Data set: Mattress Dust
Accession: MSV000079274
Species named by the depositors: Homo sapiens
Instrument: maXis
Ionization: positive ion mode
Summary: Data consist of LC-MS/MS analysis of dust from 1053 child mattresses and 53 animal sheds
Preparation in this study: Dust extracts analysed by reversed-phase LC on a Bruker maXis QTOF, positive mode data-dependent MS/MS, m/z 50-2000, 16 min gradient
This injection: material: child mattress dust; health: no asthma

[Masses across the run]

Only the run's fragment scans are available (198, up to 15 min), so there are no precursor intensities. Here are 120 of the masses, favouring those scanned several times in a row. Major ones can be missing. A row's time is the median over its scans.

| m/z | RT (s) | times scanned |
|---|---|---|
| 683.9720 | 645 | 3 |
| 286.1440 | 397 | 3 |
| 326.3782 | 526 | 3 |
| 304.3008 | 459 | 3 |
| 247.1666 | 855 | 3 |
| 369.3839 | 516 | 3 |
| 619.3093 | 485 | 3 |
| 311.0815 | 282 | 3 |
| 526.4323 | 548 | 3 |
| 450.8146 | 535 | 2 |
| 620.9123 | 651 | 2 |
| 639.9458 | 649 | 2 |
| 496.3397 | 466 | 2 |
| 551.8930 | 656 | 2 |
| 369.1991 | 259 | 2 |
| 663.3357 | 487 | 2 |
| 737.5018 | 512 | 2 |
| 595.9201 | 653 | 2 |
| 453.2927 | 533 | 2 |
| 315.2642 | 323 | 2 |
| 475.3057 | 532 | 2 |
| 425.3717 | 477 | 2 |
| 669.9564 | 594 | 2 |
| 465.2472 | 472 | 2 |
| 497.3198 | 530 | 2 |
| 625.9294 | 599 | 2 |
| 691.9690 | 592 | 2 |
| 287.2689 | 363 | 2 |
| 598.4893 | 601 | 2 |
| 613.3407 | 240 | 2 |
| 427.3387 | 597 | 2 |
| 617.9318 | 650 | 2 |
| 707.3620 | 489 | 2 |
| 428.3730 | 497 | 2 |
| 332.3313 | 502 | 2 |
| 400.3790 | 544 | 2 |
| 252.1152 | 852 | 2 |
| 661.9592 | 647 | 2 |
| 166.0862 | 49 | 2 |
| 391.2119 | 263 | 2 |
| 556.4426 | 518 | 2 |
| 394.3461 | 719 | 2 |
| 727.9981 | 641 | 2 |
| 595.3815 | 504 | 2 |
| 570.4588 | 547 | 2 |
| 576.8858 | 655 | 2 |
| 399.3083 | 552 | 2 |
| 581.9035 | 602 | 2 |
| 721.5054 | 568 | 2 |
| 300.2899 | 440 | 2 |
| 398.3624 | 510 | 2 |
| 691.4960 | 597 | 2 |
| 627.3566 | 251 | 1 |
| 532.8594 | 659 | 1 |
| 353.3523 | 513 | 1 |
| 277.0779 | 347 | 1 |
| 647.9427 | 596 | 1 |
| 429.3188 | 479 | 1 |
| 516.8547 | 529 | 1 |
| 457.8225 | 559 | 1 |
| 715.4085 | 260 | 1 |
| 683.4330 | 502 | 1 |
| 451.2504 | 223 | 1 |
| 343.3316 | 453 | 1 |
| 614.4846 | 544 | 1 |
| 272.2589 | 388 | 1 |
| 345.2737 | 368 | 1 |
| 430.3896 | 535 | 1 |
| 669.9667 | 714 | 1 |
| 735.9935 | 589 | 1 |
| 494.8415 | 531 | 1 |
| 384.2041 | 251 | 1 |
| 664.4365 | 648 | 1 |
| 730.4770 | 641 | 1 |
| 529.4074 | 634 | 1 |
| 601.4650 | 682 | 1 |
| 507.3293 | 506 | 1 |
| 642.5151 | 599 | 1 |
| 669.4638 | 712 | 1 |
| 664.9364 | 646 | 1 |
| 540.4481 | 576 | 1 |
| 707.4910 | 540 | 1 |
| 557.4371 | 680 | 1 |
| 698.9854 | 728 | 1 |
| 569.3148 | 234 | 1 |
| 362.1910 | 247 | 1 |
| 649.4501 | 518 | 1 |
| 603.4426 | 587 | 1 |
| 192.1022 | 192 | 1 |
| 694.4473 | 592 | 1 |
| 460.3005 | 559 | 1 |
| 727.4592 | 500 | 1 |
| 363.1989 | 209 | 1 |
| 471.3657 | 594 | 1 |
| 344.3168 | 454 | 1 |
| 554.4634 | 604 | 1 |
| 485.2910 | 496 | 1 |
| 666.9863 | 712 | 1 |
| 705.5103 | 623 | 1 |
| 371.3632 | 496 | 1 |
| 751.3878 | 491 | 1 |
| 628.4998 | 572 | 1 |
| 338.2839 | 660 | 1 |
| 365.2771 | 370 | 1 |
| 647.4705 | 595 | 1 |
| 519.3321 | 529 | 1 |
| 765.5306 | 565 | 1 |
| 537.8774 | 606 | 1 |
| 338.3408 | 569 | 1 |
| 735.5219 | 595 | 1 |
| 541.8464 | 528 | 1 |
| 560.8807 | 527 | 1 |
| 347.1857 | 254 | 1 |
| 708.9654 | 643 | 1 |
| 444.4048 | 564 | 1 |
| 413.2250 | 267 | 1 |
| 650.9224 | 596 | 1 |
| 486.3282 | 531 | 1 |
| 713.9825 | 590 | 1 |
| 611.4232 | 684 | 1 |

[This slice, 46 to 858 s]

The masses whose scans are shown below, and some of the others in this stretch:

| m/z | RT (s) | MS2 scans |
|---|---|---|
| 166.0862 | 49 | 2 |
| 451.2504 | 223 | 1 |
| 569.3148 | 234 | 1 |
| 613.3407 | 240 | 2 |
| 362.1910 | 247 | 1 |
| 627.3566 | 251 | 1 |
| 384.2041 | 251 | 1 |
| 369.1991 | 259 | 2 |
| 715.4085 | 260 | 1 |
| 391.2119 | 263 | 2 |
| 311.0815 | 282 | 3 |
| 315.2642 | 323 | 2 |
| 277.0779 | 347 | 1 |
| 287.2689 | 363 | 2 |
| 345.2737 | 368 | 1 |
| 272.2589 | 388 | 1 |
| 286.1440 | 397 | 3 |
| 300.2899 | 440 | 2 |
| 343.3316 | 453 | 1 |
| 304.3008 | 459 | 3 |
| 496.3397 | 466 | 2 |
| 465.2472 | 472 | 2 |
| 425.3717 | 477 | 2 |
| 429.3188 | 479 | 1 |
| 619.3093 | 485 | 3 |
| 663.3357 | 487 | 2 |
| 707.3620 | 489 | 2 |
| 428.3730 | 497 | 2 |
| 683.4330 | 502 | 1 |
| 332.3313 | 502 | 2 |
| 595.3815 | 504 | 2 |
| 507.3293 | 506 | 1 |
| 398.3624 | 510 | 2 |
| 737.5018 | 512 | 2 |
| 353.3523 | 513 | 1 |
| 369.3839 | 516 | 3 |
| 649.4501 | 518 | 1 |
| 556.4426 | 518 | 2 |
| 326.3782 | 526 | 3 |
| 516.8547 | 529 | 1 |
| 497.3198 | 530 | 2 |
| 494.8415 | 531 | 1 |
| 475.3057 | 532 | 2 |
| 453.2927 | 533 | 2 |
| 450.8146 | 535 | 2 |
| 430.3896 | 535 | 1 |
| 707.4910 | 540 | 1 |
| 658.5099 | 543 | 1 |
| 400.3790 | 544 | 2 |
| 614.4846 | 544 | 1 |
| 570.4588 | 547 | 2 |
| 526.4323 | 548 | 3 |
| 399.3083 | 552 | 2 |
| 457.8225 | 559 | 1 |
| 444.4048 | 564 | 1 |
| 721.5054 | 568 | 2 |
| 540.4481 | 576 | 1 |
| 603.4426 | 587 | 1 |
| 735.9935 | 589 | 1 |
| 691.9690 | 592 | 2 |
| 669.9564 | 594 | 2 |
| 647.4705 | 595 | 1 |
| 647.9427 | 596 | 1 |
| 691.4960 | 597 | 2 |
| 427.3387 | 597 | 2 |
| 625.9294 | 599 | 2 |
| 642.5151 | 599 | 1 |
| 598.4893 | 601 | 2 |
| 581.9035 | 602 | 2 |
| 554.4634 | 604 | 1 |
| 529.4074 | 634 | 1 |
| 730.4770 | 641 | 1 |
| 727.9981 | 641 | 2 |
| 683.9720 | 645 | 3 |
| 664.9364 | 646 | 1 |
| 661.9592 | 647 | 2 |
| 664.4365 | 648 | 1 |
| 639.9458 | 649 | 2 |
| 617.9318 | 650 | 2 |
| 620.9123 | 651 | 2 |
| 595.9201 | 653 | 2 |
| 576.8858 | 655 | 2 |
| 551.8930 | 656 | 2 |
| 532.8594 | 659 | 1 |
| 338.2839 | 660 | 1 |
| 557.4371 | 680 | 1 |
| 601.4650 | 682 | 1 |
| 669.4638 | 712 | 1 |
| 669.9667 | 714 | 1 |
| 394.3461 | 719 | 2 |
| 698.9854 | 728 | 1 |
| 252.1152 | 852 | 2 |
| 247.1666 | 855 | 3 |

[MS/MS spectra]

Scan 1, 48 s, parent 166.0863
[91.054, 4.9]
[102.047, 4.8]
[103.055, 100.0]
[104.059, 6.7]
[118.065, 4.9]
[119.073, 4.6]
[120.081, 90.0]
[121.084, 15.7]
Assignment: Tentatively Phenylalanine, NC(Cc1ccccc1)C(=O)O or a related isomer (C9H11NO2, [M+H]+).
Annotated peaks: 91.054 C7H7+ loss of C2H5NO2; 103.055 C8H7+ loss of CH5NO2; 118.065 C8H8N+ loss of CH4O2; 120.081 C8H10N+ loss of CH2O2
Possible structures for C9H11NO2 [M+H]+ (probability): Phenylalanine, NC(Cc1ccccc1)C(=O)O: 0.36; not listed: 0.64

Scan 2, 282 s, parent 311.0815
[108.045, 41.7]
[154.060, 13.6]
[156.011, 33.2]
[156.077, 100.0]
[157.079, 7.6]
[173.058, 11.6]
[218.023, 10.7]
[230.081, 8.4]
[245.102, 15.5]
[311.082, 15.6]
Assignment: Likely Sulfadimethoxine, COc1cc(NS(=O)(=O)c2ccc(N)cc2)nc(OC)n1 (C12H14N4O4S, [M+H]+). Class: Benzene and substituted derivatives.
Annotated peaks: 108.045 C6H6NO+; 154.060 C6H8N3O2+ from *Nc1cc(OC)nc(OC)n1; 156.011 C6H6NO2S+ from *S(=O)(=O)c1ccc(N)cc1; 156.077 C6H10N3O2+ from *Nc1cc(OC)nc(OC)n1; 218.023 C6H8N3O4S+ from *S(=O)(=O)Nc1cc(OC)nc(OC)n1; 245.102 C12H13N4O2+ loss of H2O2S; 311.082 precursor
Possible structures for C12H14N4O4S [M+H]+ (probability): Sulfadimethoxine, COc1cc(NS(=O)(=O)c2ccc(N)cc2)nc(OC)n1: 0.78; sulphamoprine, COc1cc(OC)nc(NS(=O)(=O)c2ccc(N)cc2)n1: 0.09; Sulfadoxine, COc1ncnc(NS(=O)(=O)c2ccc(N)cc2)c1OC: 0.05; not listed: 0.08

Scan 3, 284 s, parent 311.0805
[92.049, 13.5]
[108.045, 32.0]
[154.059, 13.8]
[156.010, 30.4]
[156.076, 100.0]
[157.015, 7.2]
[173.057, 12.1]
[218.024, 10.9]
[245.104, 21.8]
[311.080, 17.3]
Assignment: Likely Sulfadimethoxine, COc1cc(NS(=O)(=O)c2ccc(N)cc2)nc(OC)n1 (C12H14N4O4S, [M+H]+). Class: Benzene and substituted derivatives.
Annotated peaks: 92.049 C6H6N+ from *c1ccc(N)cc1; 108.045 C6H6NO+; 154.059 C6H8N3O2+ from *Nc1cc(OC)nc(OC)n1; 156.076 C6H10N3O2+ from *Nc1cc(OC)nc(OC)n1; 173.057 C6H9N2O4+ loss of C6H6N2S; 218.024 C6H8N3O4S+ from *S(=O)(=O)Nc1cc(OC)nc(OC)n1; 245.104 C12H13N4O2+ loss of H2O2S; 311.080 precursor
Possible structures for C12H14N4O4S [M+H]+ (probability): Sulfadimethoxine, COc1cc(NS(=O)(=O)c2ccc(N)cc2)nc(OC)n1: 0.79; sulphamoprine, COc1cc(OC)nc(NS(=O)(=O)c2ccc(N)cc2)n1: 0.09; Sulfadoxine, COc1ncnc(NS(=O)(=O)c2ccc(N)cc2)c1OC: 0.05; not listed: 0.07

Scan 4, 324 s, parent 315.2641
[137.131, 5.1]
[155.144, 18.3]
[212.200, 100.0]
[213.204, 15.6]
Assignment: [M+H]+ of C17H34N2O3; best candidate, uncertain: 2-[3-(decanoylamino)propyl-dimethylazaniumyl]acetate, CCCCCCCCCC(=O)NCCC[N+](C)(C)CC(=O)[O-].
Annotated peaks: 137.131 C10H17+ loss of C7H18N2O3; 155.144 C10H19O+ loss of C7H16N2O2; 212.200 C13H26NO+ loss of C4H9NO2
Possible structures for C17H34N2O3 [M+H]+ (probability): 2-[3-(decanoylamino)propyl-dimethylazaniumyl]acetate, CCCCCCCCCC(=O)NCCC[N+](C)(C)CC(=O)[O-]: 0.54; not listed: 0.46

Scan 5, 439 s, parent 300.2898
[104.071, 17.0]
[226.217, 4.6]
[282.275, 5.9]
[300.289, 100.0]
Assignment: Likely formula C18H37NO2 ([M+H]+, ion C18H38NO2+).
Annotated peaks: 104.071 C4H10NO2+ loss of C14H28; 226.217 C14H28NO+ loss of C4H10O; 300.289 precursor

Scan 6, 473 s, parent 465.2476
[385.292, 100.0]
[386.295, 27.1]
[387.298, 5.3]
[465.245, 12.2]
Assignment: Tentatively CCCCCCCCCCCCOCCOCCOCCOCCOS(=O)(=O)O or a related isomer (C20H42O8S, [M+Na]+).
Annotated peaks: 385.292 C20H42NaO5+ loss of SO3; 465.245 precursor

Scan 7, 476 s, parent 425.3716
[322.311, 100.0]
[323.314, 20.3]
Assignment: Tentatively CCCCCCCCC=CCCCCCCCC(=O)NCCC[N+](C)(C)CC(=O)[O-] or a related isomer (C25H48N2O3, [M+H]+).
Annotated peaks: 322.311 C21H40NO+ loss of C4H9NO2

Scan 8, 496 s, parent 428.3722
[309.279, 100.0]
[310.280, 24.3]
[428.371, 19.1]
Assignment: Tentatively CCCCCCCCC=CCCCCCCCC(=O)OCC[N+](C)(CCO)CCO or a related isomer (C25H50NO4, [M]+).
Annotated peaks: 309.279 C20H37O2+ loss of C5H13NO2; 428.371 precursor

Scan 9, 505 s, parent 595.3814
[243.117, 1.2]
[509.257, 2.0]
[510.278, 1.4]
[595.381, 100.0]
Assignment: The ion is C33H55O9+. This scan alone may not settle the call.
Annotated peaks: 243.117 C19H15+; 595.381 precursor

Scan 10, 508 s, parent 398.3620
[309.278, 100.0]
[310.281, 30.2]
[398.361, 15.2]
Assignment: Tentatively CCCCCCCCC=CCCCCCCCC(=O)OCC[N+](C)(C)CCO or a related isomer (C24H48NO3, [M]+). Class: Fatty Acyls.
Annotated peaks: 309.278 C20H37O2+ loss of C4H11NO; 398.361 precursor

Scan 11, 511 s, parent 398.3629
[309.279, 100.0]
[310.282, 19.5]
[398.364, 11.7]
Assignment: Tentatively CCCCCCCCC=CCCCCCCCC(=O)OCC[N+](C)(C)CCO or a related isomer (C24H48NO3, [M]+).
Annotated peaks: 309.279 C20H37O2+ loss of C4H11NO; 398.364 precursor

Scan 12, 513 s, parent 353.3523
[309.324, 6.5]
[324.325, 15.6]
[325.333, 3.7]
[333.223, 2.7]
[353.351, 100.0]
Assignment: Likely formula C22H44N2O ([M+H]+, ion C22H45N2O+). This scan alone may not settle the call.
Annotated peaks: 309.324 C20H41N2+ loss of C2H4O; 324.325 C21H42NO+ loss of CH3N; 353.351 precursor
Possible structures (probability): 2-(2-heptadecyl-4,5-dihydroimidazol-1-yl)ethanol, CCCCCCCCCCCCCCCCCC1=NCCN1CCO as [M+H]+: 0.39; 2-[2-(15-methylhexadecyl)-4,5-dihydroimidazol-1-yl]ethanol, CC(C)CCCCCCCCCCCCCCC1=NCCN1CCO as [M+H]+: 0.07; CCCCCCCCCCCCCCCC1=NCC[N+]1(CC)CCO as [M]+: 0.03; not listed: 0.51

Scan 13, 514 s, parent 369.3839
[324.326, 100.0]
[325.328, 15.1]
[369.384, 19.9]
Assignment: [M+H]+ of C23H48N2O; probably Stearamidopropyl dimethylamine, CCCCCCCCCCCCCCCCCC(=O)NCCCN(C)C or a near isomer. Class: Fatty Acyls.
Annotated peaks: 324.326 C21H42NO+ loss of C2H7N; 369.384 precursor

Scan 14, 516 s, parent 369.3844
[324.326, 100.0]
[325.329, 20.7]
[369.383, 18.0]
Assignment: [M+H]+ of C23H48N2O; probably Stearamidopropyl dimethylamine, CCCCCCCCCCCCCCCCCC(=O)NCCCN(C)C or a near isomer. Class: Fatty Acyls.
Annotated peaks: 324.326 C21H42NO+ loss of C2H7N; 369.383 precursor

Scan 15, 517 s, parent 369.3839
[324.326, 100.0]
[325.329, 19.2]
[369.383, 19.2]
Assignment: [M+H]+ of C23H48N2O; probably Stearamidopropyl dimethylamine, CCCCCCCCCCCCCCCCCC(=O)NCCCN(C)C or a near isomer. Class: Fatty Acyls.
Annotated peaks: 324.326 C21H42NO+ loss of C2H7N; 369.383 precursor

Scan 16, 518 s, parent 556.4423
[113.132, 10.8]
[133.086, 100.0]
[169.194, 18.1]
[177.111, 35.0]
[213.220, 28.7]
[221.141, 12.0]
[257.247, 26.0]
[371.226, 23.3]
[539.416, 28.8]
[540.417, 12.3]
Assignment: Tentatively Octaethylene glycol monododecyl ether, CCCCCCCCCCCCOCCOCCOCCOCCOCCOCCOCCOCCO or a related isomer (C28H58O9, [M+NH4]+). Class: Organooxygen compounds. This scan alone may not settle the call.
Annotated peaks: 113.132 C8H17+; 169.194 C12H25+; 213.220 C14H29O+; 257.247 C16H33O2+; 371.226 C16H35O9+ loss of C12H27N; 539.416 C28H59O9+ loss of NH3

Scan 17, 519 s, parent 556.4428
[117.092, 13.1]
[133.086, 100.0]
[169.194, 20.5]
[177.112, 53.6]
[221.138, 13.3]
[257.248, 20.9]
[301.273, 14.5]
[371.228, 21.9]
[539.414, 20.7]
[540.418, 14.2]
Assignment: Tentatively Octaethylene glycol monododecyl ether, CCCCCCCCCCCCOCCOCCOCCOCCOCCOCCOCCOCCO or a related isomer (C28H58O9, [M+NH4]+). Class: Organooxygen compounds.
Annotated peaks: 117.092 C6H13O2+; 169.194 C12H25+; 221.138 C10H21O5+; 257.248 C16H33O2+; 301.273 C18H37O3+; 371.228 C16H35O9+ loss of C12H27N; 539.414 C28H59O9+ loss of NH3

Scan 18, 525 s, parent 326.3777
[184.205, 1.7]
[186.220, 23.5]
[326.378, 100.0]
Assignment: [M]+ of C22H48N; probably Didecyl-dimethylammonium, CCCCCCCCCC[N+](C)(C)CCCCCCCCCC or a near isomer. Class: Organonitrogen compounds. This scan alone may not settle the call.
Annotated peaks: 184.205 C12H26N+ loss of C10H22; 186.220 C12H28N+ loss of C10H20; 326.378 precursor
Possible structures for C22H48N [M]+ (probability): Didecyl-dimethylammonium, CCCCCCCCCC[N+](C)(C)CCCCCCCCCC: 0.42; not listed: 0.58

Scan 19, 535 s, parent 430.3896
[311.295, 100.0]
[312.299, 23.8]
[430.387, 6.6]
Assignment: Tentatively bis(2-hydroxyethyl)-methyl-(2-octadecanoyloxyethyl)azanium, CCCCCCCCCCCCCCCCCC(=O)OCC[N+](C)(CCO)CCO or a related isomer (C25H52NO4, [M]+).
Annotated peaks: 311.295 C20H39O2+ loss of C5H13NO2; 430.387 precursor

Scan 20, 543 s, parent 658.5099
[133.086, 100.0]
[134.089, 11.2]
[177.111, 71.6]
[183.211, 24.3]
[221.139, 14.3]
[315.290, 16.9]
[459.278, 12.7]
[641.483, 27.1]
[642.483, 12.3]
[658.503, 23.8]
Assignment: Tentatively C13-Alcohol-10-ethoxylate, CCCCCCCCCCCCCOCCOCCOCCOCCOCCOCCOCCOCCOCCOCCO or a related isomer (C33H68O11, [M+NH4]+).
Annotated peaks: 183.211 C13H27+; 221.139 C10H21O5+; 315.290 C19H39O3+; 459.278 C20H43O11+ loss of C13H29N; 641.483 C33H69O11+ loss of NH3; 642.483 C32H68NO11+ loss of CH4; 658.503 precursor
Possible structures for C33H68O11 [M+NH4]+ (probability): C13-Alcohol-10-ethoxylate, CCCCCCCCCCCCCOCCOCCOCCOCCOCCOCCOCCOCCOCCOCCO: 0.41; CC(C)CCCCCCCCCCOCCOCCOCCOCCOCCOCCOCCOCCOCCOCCO: 0.04; not listed: 0.55

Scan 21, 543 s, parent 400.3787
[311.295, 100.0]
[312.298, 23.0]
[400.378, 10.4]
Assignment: Tentatively 2-hydroxyethyl-dimethyl-(2-octadecanoyloxyethyl)azanium, CCCCCCCCCCCCCCCCCC(=O)OCC[N+](C)(C)CCO or a related isomer (C24H50NO3, [M]+).
Annotated peaks: 311.295 C20H39O2+ loss of C4H11NO; 400.378 precursor

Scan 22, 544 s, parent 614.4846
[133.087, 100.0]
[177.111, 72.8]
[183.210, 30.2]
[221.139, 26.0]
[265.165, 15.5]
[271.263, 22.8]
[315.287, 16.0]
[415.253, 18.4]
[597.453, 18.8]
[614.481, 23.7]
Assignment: Tentative composition C31H68NO10+. This scan alone may not settle the call.
Annotated peaks: 183.210 C13H27+; 221.139 C10H21O5+; 265.165 C12H25O6+; 271.263 C17H35O2+; 315.287 C19H39O3+; 415.253 C18H39O10+ loss of C13H29N; 597.453 C31H65O10+ loss of NH3; 614.481 precursor
Possible structures for C31H64O10 [M+NH4]+ (probability): CCCCCCCCCCCCCOCCOCCOCCOCCOCCOCCOCCOCCOCCO: 0.18; CC(C)CCCCCCCCCCOCCOCCOCCOCCOCCOCCOCCOCCOCCO: 0.03; not listed: 0.79

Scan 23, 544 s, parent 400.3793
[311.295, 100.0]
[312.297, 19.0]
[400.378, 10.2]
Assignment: Tentatively 2-hydroxyethyl-dimethyl-(2-octadecanoyloxyethyl)azanium, CCCCCCCCCCCCCCCCCC(=O)OCC[N+](C)(C)CCO or a related isomer (C24H50NO3, [M]+).
Annotated peaks: 311.295 C20H39O2+ loss of C4H11NO; 400.378 precursor

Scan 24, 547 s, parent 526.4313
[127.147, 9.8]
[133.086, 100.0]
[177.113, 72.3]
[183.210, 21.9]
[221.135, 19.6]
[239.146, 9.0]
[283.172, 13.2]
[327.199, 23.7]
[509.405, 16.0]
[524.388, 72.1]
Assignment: Likely formula C27H56O8 ([M+NH4]+, ion C27H60NO8+). Class: Organooxygen compounds.
Annotated peaks: 127.147 C9H19+; 183.210 C13H27+; 239.146 C10H23O6+; 327.199 C14H31O8+ loss of C13H29N; 509.405 C27H57O8+ loss of NH3
Possible structures for C27H56O8 [M+NH4]+ (probability): CCCCCCCCCCCCCOCCOCCOCCOCCOCCOCCOCCO: 0.18; CC(C)CCCCCCCCCCOCCOCCOCCOCCOCCOCCOCCO: 0.15; not listed: 0.67

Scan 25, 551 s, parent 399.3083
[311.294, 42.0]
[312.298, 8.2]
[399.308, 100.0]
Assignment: Tentatively 2-[2-[2-(2-tridecan-7-yloxyethoxy)ethoxy]ethoxy]ethanol, CCCCCCC(CCCCCC)OCCOCCOCCOCCO or a related isomer (C21H44O5, [M+Na]+). Class: Organooxygen compounds. Another ion of the same compound would help confirm this.
Annotated peaks: 311.294 C20H39O2+; 399.308 precursor

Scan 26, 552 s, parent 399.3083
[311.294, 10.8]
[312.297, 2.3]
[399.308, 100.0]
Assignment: Tentatively 2-[2-[2-(2-tridecan-7-yloxyethoxy)ethoxy]ethoxy]ethanol, CCCCCCC(CCCCCC)OCCOCCOCCOCCO or a related isomer (C21H44O5, [M+Na]+). Class: Organooxygen compounds. Another ion of the same compound would help confirm this.
Annotated peaks: 311.294 C20H39O2+; 399.308 precursor

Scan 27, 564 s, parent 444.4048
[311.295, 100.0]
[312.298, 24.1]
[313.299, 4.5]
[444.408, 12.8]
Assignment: Tentative composition C26H54NO4+.
Annotated peaks: 311.295 C20H39O2+ loss of C6H15NO2; 444.408 precursor
Possible structures for C26H54NO4 [M]+ (probability): CCCCCCCCCCCCCCCCCC(=O)OCC[N+](C)(C)CCOCCO (in silico): 0.11; not listed: 0.89

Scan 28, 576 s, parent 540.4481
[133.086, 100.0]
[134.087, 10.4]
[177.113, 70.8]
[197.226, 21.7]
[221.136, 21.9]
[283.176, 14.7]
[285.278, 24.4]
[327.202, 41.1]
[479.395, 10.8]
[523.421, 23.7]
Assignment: Likely formula C28H58O8 ([M+NH4]+, ion C28H62NO8+). This scan alone may not settle the call.
Annotated peaks: 197.226 C14H29+; 283.176 C12H27O7+; 285.278 C18H37O2+; 327.202 C14H31O8+; 479.395 C26H55O7+ loss of C2H7NO; 523.421 C28H59O8+ loss of NH3
Possible structures for C28H58O8 [M+NH4]+ (probability): CCCCCCCCCCCCCCOCCOCCOCCOCCOCCOCCOCCO: 0.36; not listed: 0.64

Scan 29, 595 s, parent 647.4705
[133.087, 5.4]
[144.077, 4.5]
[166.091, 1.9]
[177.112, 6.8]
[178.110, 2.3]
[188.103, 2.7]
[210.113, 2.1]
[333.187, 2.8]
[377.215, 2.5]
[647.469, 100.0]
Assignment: Likely formula C33H68O10 ([M+Na]+, ion C33H68NaO10+).
Annotated peaks: 377.215 C16H34NaO8+; 647.469 precursor
Possible structures for C33H68O10 [M+Na]+ (probability): CCCCCCCCCCCCCCCOCCOCCOCCOCCOCCOCCOCCOCCOCCO: 0.39; CCCCCCCCCCCCCOCCOCCOCCOCCOCCOCCOCCOCCOCCOCC: 0.12; CCCCCCCCCCCCOCC(C)OCC(C)OCC(C)OCCOCCOCCOCCOCCOCCO: 0.05; not listed: 0.44

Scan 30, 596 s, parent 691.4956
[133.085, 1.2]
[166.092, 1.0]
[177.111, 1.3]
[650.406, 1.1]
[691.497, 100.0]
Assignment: Likely formula C35H72O11 ([M+Na]+, ion C35H72NaO11+). Another ion of the same compound would help confirm this.

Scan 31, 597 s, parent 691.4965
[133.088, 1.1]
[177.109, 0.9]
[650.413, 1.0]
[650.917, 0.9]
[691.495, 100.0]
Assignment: Tentative composition C35H72NaO11+. Another ion of the same compound would help confirm this.

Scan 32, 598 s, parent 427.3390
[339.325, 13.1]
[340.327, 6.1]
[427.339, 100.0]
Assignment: Tentatively 2-[2-[2-(2-pentadecoxyethoxy)ethoxy]ethoxy]ethanol, CCCCCCCCCCCCCCCOCCOCCOCCOCCO or a related isomer (C23H48O5, [M+Na]+). Class: Organooxygen compounds. Another ion of the same compound would help confirm this.
Annotated peaks: 339.325 C22H43O2+; 427.339 precursor

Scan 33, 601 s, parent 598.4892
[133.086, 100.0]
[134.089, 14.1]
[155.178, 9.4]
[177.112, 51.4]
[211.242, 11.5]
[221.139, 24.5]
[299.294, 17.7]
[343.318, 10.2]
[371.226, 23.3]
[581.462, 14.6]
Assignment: Tentatively CCCCCCCCCCCCCCCOCCOCCOCCOCCOCCOCCOCCOCCO or a related isomer (C31H64O9, [M+NH4]+). Class: Organooxygen compounds.
Annotated peaks: 155.178 C11H23+; 211.242 C15H31+; 299.294 C19H39O2+; 371.226 C16H35O9+; 581.462 C31H65O9+ loss of NH3
Possible structures for C31H64O9 [M+NH4]+ (probability): CCCCCCCCCCCCCCCOCCOCCOCCOCCOCCOCCOCCOCCO: 0.41; not listed: 0.59

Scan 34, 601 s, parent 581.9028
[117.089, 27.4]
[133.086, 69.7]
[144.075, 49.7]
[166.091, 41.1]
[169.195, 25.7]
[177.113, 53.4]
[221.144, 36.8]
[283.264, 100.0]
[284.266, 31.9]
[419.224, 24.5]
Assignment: Low-mass fragments fit 169.195 C12H25+, 144.075 C5H10N3O2+.

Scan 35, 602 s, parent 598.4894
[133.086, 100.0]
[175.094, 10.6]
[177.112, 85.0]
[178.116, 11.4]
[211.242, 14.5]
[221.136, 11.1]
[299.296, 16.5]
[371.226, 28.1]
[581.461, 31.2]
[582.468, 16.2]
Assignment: Tentatively CCCCCCCCCCCCCCCOCCOCCOCCOCCOCCOCCOCCOCCO or a related isomer (C31H64O9, [M+NH4]+).
Annotated peaks: 175.094 C8H15O4+; 211.242 C15H31+; 299.296 C19H39O2+; 371.226 C16H35O9+; 581.461 C31H65O9+ loss of NH3
Possible structures for C31H64O9 [M+NH4]+ (probability): CCCCCCCCCCCCCCCOCCOCCOCCOCCOCCOCCOCCOCCO: 0.41; not listed: 0.59

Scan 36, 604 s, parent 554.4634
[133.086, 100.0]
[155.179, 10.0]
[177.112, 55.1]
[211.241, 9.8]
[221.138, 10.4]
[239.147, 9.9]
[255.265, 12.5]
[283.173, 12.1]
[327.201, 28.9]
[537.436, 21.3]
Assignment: Tentatively CCCCCCCCCCCCCCCOCCOCCOCCOCCOCCOCCOCCO or a related isomer (C29H60O8, [M+NH4]+). Class: Organooxygen compounds.
Annotated peaks: 155.179 C11H23+; 211.241 C15H31+; 239.147 C10H23O6+; 283.173 C12H27O7+; 327.201 C14H31O8+; 537.436 C29H61O8+ loss of NH3

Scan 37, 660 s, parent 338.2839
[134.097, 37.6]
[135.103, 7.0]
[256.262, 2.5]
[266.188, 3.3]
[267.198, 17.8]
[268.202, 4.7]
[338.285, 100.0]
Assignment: Likely CC(C)(C)CC(C)(C)c1ccc(Nc2ccc(C(C)(C)C)cc2)cc1 (C24H35N, [M+H]+). Class: Benzene and substituted derivatives.
Annotated peaks: 134.097 C9H12N+; 266.188 C19H24N+ from *C(C)(C)c1ccc(Nc2ccc(C(C)(C)C)cc2)cc1; 338.285 precursor
Possible structures for C24H35N [M+H]+ (probability): CC(C)(C)CC(C)(C)c1ccc(Nc2ccc(C(C)(C)C)cc2)cc1: 0.74; not listed: 0.26

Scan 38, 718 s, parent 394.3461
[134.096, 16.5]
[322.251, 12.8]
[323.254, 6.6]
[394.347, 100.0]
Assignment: [M+H]+ of C28H43N; best candidate, uncertain: DODPA, CC(C)(C)CC(C)(C)c1ccc(Nc2ccc(C(C)(C)CC(C)(C)C)cc2)cc1. Class: Benzene and substituted derivatives.
Annotated peaks: 134.096 C9H12N+; 322.251 C23H32N+ loss of C5H12; 394.347 precursor
Possible structures for C28H43N [M+H]+ (probability): DODPA, CC(C)(C)CC(C)(C)c1ccc(Nc2ccc(C(C)(C)CC(C)(C)C)cc2)cc1: 0.70; CCCCCC(C)(C)c1ccc(Nc2ccc(C(C)(C)CCCCC)cc2)cc1: 0.12; CCC(C)(C)C(C)(C)c1ccc(Nc2ccc(C(C)(C)C(C)(C)CC)cc2)cc1: 0.04; not listed: 0.14

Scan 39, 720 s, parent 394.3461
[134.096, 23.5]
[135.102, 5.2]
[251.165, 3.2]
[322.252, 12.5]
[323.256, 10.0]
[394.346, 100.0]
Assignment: Likely DODPA, CC(C)(C)CC(C)(C)c1ccc(Nc2ccc(C(C)(C)CC(C)(C)C)cc2)cc1 (C28H43N, [M+H]+). Class: Benzene and substituted derivatives.
Annotated peaks: 134.096 C9H12N+; 322.252 C23H32N+ from *C(C)(C)c1ccc(Nc2ccc(C(C)(C)CC(C)(C)C)cc2)cc1; 394.346 precursor
Possible structures for C28H43N [M+H]+ (probability): DODPA, CC(C)(C)CC(C)(C)c1ccc(Nc2ccc(C(C)(C)CC(C)(C)C)cc2)cc1: 0.70; CCCCCC(C)(C)c1ccc(Nc2ccc(C(C)(C)CCCCC)cc2)cc1: 0.12; CCC(C)(C)C(C)(C)c1ccc(Nc2ccc(C(C)(C)C(C)(C)CC)cc2)cc1: 0.04; not listed: 0.14

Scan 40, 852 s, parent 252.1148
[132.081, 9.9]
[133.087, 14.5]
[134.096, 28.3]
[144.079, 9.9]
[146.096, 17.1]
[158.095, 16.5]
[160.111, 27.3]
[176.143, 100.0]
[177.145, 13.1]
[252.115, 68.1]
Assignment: Formula candidates: C14H19ClNO+ 0.43; C12H18N3OS+ 0.09.

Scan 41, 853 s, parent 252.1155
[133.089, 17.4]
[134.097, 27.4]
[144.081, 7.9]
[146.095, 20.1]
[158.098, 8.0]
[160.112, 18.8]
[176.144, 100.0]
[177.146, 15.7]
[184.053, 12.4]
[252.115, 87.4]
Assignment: Precursor loses C5H8 to 184.053. Formula candidates: C12H18N3OS+ 0.35; C14H19ClNO+ 0.18.

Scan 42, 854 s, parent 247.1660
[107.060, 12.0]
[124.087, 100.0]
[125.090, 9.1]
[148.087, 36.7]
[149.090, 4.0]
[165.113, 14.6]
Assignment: Tentative composition C12H19N6+.
Annotated peaks: 107.060 C6H7N2+ loss of C6H12N4; 124.087 C6H10N3+ loss of C6H9N3; 148.087 C8H10N3+ loss of C4H9N3; 165.113 C8H13N4+ loss of C4H6N2

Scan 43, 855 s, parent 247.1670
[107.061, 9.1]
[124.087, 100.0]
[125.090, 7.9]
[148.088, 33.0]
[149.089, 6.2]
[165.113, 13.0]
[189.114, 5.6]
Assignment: Tentative composition C12H19N6+.
Annotated peaks: 107.061 C6H7N2+ loss of C6H12N4; 124.087 C6H10N3+ loss of C6H9N3; 148.088 C8H10N3+ loss of C4H9N3; 165.113 C8H13N4+ loss of C4H6N2; 189.114 C10H13N4+ loss of C2H6N2

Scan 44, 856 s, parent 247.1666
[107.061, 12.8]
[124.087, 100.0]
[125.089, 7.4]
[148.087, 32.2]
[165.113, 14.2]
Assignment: Tentative composition C12H19N6+.
Annotated peaks: 107.061 C6H7N2+ loss of C6H12N4; 124.087 C6H10N3+ loss of C6H9N3; 148.087 C8H10N3+ loss of C4H9N3; 165.113 C8H13N4+ loss of C4H6N2

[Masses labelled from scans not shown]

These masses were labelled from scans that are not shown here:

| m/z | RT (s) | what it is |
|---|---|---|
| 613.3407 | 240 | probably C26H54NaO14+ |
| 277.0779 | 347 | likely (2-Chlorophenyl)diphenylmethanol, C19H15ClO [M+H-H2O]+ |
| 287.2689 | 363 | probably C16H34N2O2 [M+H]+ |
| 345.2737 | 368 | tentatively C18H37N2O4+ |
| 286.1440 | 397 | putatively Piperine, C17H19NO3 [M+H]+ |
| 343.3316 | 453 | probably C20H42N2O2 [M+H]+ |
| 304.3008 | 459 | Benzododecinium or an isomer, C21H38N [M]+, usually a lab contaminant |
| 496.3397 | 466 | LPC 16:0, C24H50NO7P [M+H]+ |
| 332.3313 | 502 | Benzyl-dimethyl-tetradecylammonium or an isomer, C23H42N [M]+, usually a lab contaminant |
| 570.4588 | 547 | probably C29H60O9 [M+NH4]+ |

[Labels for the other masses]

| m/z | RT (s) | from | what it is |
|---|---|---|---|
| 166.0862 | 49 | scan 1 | tentatively Phenylalanine or an isomer, C9H11NO2 [M+H]+ |
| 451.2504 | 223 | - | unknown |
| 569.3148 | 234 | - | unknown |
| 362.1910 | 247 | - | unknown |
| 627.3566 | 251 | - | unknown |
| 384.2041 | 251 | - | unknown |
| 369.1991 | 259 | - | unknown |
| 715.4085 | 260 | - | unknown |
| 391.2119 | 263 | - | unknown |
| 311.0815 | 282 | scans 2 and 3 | likely Sulfadimethoxine, C12H14N4O4S [M+H]+, often an added standard |
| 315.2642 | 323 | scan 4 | tentatively 2-[3-(decanoylamino)propyl-dimethylazaniumyl]acetate, C17H34N2O3 [M+H]+, usually a lab contaminant |
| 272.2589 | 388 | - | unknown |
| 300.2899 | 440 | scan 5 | probably C18H37NO2 [M+H]+ |
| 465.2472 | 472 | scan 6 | tentatively CCCCCCCCCCCCOCCOCCOCCOCCOS(=O)(=O)O or an isomer, C20H42O8S [M+Na]+, usually a lab contaminant |
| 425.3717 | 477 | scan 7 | tentatively CCCCCCCCC=CCCCCCCCC(=O)NCCC[N+](C)(C)CC(=O)[O-] or an isomer, C25H48N2O3 [M+H]+, usually a lab contaminant |
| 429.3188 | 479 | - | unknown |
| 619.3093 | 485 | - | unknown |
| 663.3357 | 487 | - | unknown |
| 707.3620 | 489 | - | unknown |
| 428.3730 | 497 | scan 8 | tentatively CCCCCCCCC=CCCCCCCCC(=O)OCC[N+](C)(CCO)CCO or an isomer, C25H50NO4 [M]+, usually a lab contaminant |
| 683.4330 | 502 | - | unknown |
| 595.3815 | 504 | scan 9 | probably C33H55O9+ |
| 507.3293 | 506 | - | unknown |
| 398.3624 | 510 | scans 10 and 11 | tentatively CCCCCCCCC=CCCCCCCCC(=O)OCC[N+](C)(C)CCO or an isomer, C24H48NO3 [M]+, usually a lab contaminant |
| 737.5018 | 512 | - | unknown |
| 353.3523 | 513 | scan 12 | probably C22H44N2O [M+H]+ |
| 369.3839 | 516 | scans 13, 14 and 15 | likely Stearamidopropyl dimethylamine or an isomer, C23H48N2O [M+H]+, usually a lab contaminant |
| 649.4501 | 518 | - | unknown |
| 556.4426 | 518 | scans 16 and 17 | tentatively Octaethylene glycol monododecyl ether or an isomer, C28H58O9 [M+NH4]+, usually a lab contaminant |
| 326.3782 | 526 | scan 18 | likely Didecyl-dimethylammonium or an isomer, C22H48N [M]+, usually a lab contaminant |
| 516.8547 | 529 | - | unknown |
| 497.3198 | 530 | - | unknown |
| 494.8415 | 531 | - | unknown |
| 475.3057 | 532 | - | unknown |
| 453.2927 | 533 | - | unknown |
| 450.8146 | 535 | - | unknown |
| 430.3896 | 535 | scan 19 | tentatively bis(2-hydroxyethyl)-methyl-(2-octadecanoyloxyethyl)azanium or an isomer, C25H52NO4 [M]+, usually a lab contaminant |
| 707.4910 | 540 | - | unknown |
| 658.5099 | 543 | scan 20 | tentatively C13-Alcohol-10-ethoxylate or an isomer, C33H68O11 [M+NH4]+, usually a lab contaminant |
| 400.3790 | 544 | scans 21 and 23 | tentatively 2-hydroxyethyl-dimethyl-(2-octadecanoyloxyethyl)azanium or an isomer, C24H50NO3 [M]+, usually a lab contaminant |
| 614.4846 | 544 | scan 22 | tentatively C31H68NO10+ |
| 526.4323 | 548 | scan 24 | probably C27H56O8 [M+NH4]+ |
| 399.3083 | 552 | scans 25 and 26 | tentatively 2-[2-[2-(2-tridecan-7-yloxyethoxy)ethoxy]ethoxy]ethanol or an isomer, C21H44O5 [M+Na]+, usually a lab contaminant |
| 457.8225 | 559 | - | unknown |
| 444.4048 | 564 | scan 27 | tentatively C26H54NO4+ |
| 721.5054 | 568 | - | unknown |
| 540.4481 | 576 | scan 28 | probably C28H58O8 [M+NH4]+ |
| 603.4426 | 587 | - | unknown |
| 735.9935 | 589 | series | likely a PEG-type polymer or detergent, one of a series with steps of C2H4O |
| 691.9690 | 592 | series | likely a PEG-type polymer or detergent, one of a series with steps of C2H4O |
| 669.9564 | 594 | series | likely a PEG-type polymer or detergent, one of a series with steps of C2H4O |
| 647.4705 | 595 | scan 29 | probably C33H68O10 [M+Na]+ |
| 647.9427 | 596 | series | likely a PEG-type polymer or detergent, one of a series with steps of C2H4O |
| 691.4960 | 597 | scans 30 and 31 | probably C35H72O11 [M+Na]+ |
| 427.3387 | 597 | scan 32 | tentatively 2-[2-[2-(2-pentadecoxyethoxy)ethoxy]ethoxy]ethanol or an isomer, C23H48O5 [M+Na]+, usually a lab contaminant |
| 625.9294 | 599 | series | likely a PEG-type polymer or detergent, one of a series with steps of C2H4O |
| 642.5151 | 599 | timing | probably [M+NH4]+ of the molecule that gives 647.4705 (C33H68O10) |
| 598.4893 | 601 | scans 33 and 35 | tentatively CCCCCCCCCCCCCCCOCCOCCOCCOCCOCCOCCOCCOCCO or an isomer, C31H64O9 [M+NH4]+, usually a lab contaminant |
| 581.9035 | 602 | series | likely a PEG-type polymer or detergent, one of a series with steps of C2H4O |
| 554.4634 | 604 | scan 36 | tentatively CCCCCCCCCCCCCCCOCCOCCOCCOCCOCCOCCOCCO or an isomer, C29H60O8 [M+NH4]+, usually a lab contaminant |
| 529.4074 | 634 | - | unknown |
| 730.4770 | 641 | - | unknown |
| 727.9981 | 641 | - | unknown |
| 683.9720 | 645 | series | likely a PEG-type polymer or detergent, one of a series with steps of C2H4O |
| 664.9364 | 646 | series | likely a PEG-type polymer or detergent, one of a series with steps of C2H4O |
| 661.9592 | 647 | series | likely a PEG-type polymer or detergent, one of a series with steps of C2H4O |
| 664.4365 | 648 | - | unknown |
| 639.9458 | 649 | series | likely a PEG-type polymer or detergent, one of a series with steps of C2H4O |
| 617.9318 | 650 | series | likely a PEG-type polymer or detergent, one of a series with steps of C2H4O |
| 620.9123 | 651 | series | likely a PEG-type polymer or detergent, one of a series with steps of C2H4O |
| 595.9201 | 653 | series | likely a PEG-type polymer or detergent, one of a series with steps of C2H4O |
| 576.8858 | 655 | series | likely a PEG-type polymer or detergent, one of a series with steps of C2H4O |
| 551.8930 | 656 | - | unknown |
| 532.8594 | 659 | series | likely a PEG-type polymer or detergent, one of a series with steps of C2H4O |
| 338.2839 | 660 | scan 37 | likely CC(C)(C)CC(C)(C)c1ccc(Nc2ccc(C(C)(C)C)cc2)cc1, C24H35N [M+H]+, usually a lab contaminant |
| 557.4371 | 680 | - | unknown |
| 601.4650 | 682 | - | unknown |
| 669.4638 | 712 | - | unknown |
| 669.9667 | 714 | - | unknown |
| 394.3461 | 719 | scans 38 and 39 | likely DODPA, C28H43N [M+H]+, usually a lab contaminant |
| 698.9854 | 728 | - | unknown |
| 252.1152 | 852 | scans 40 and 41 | unknown |
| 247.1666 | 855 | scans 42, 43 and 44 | tentatively C12H19N6+ |

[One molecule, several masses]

- At 595 s, 2 masses probably come from one molecule, C33H68O10: 647.4705 [M+Na]+ and 642.5151 [M+NH4]+.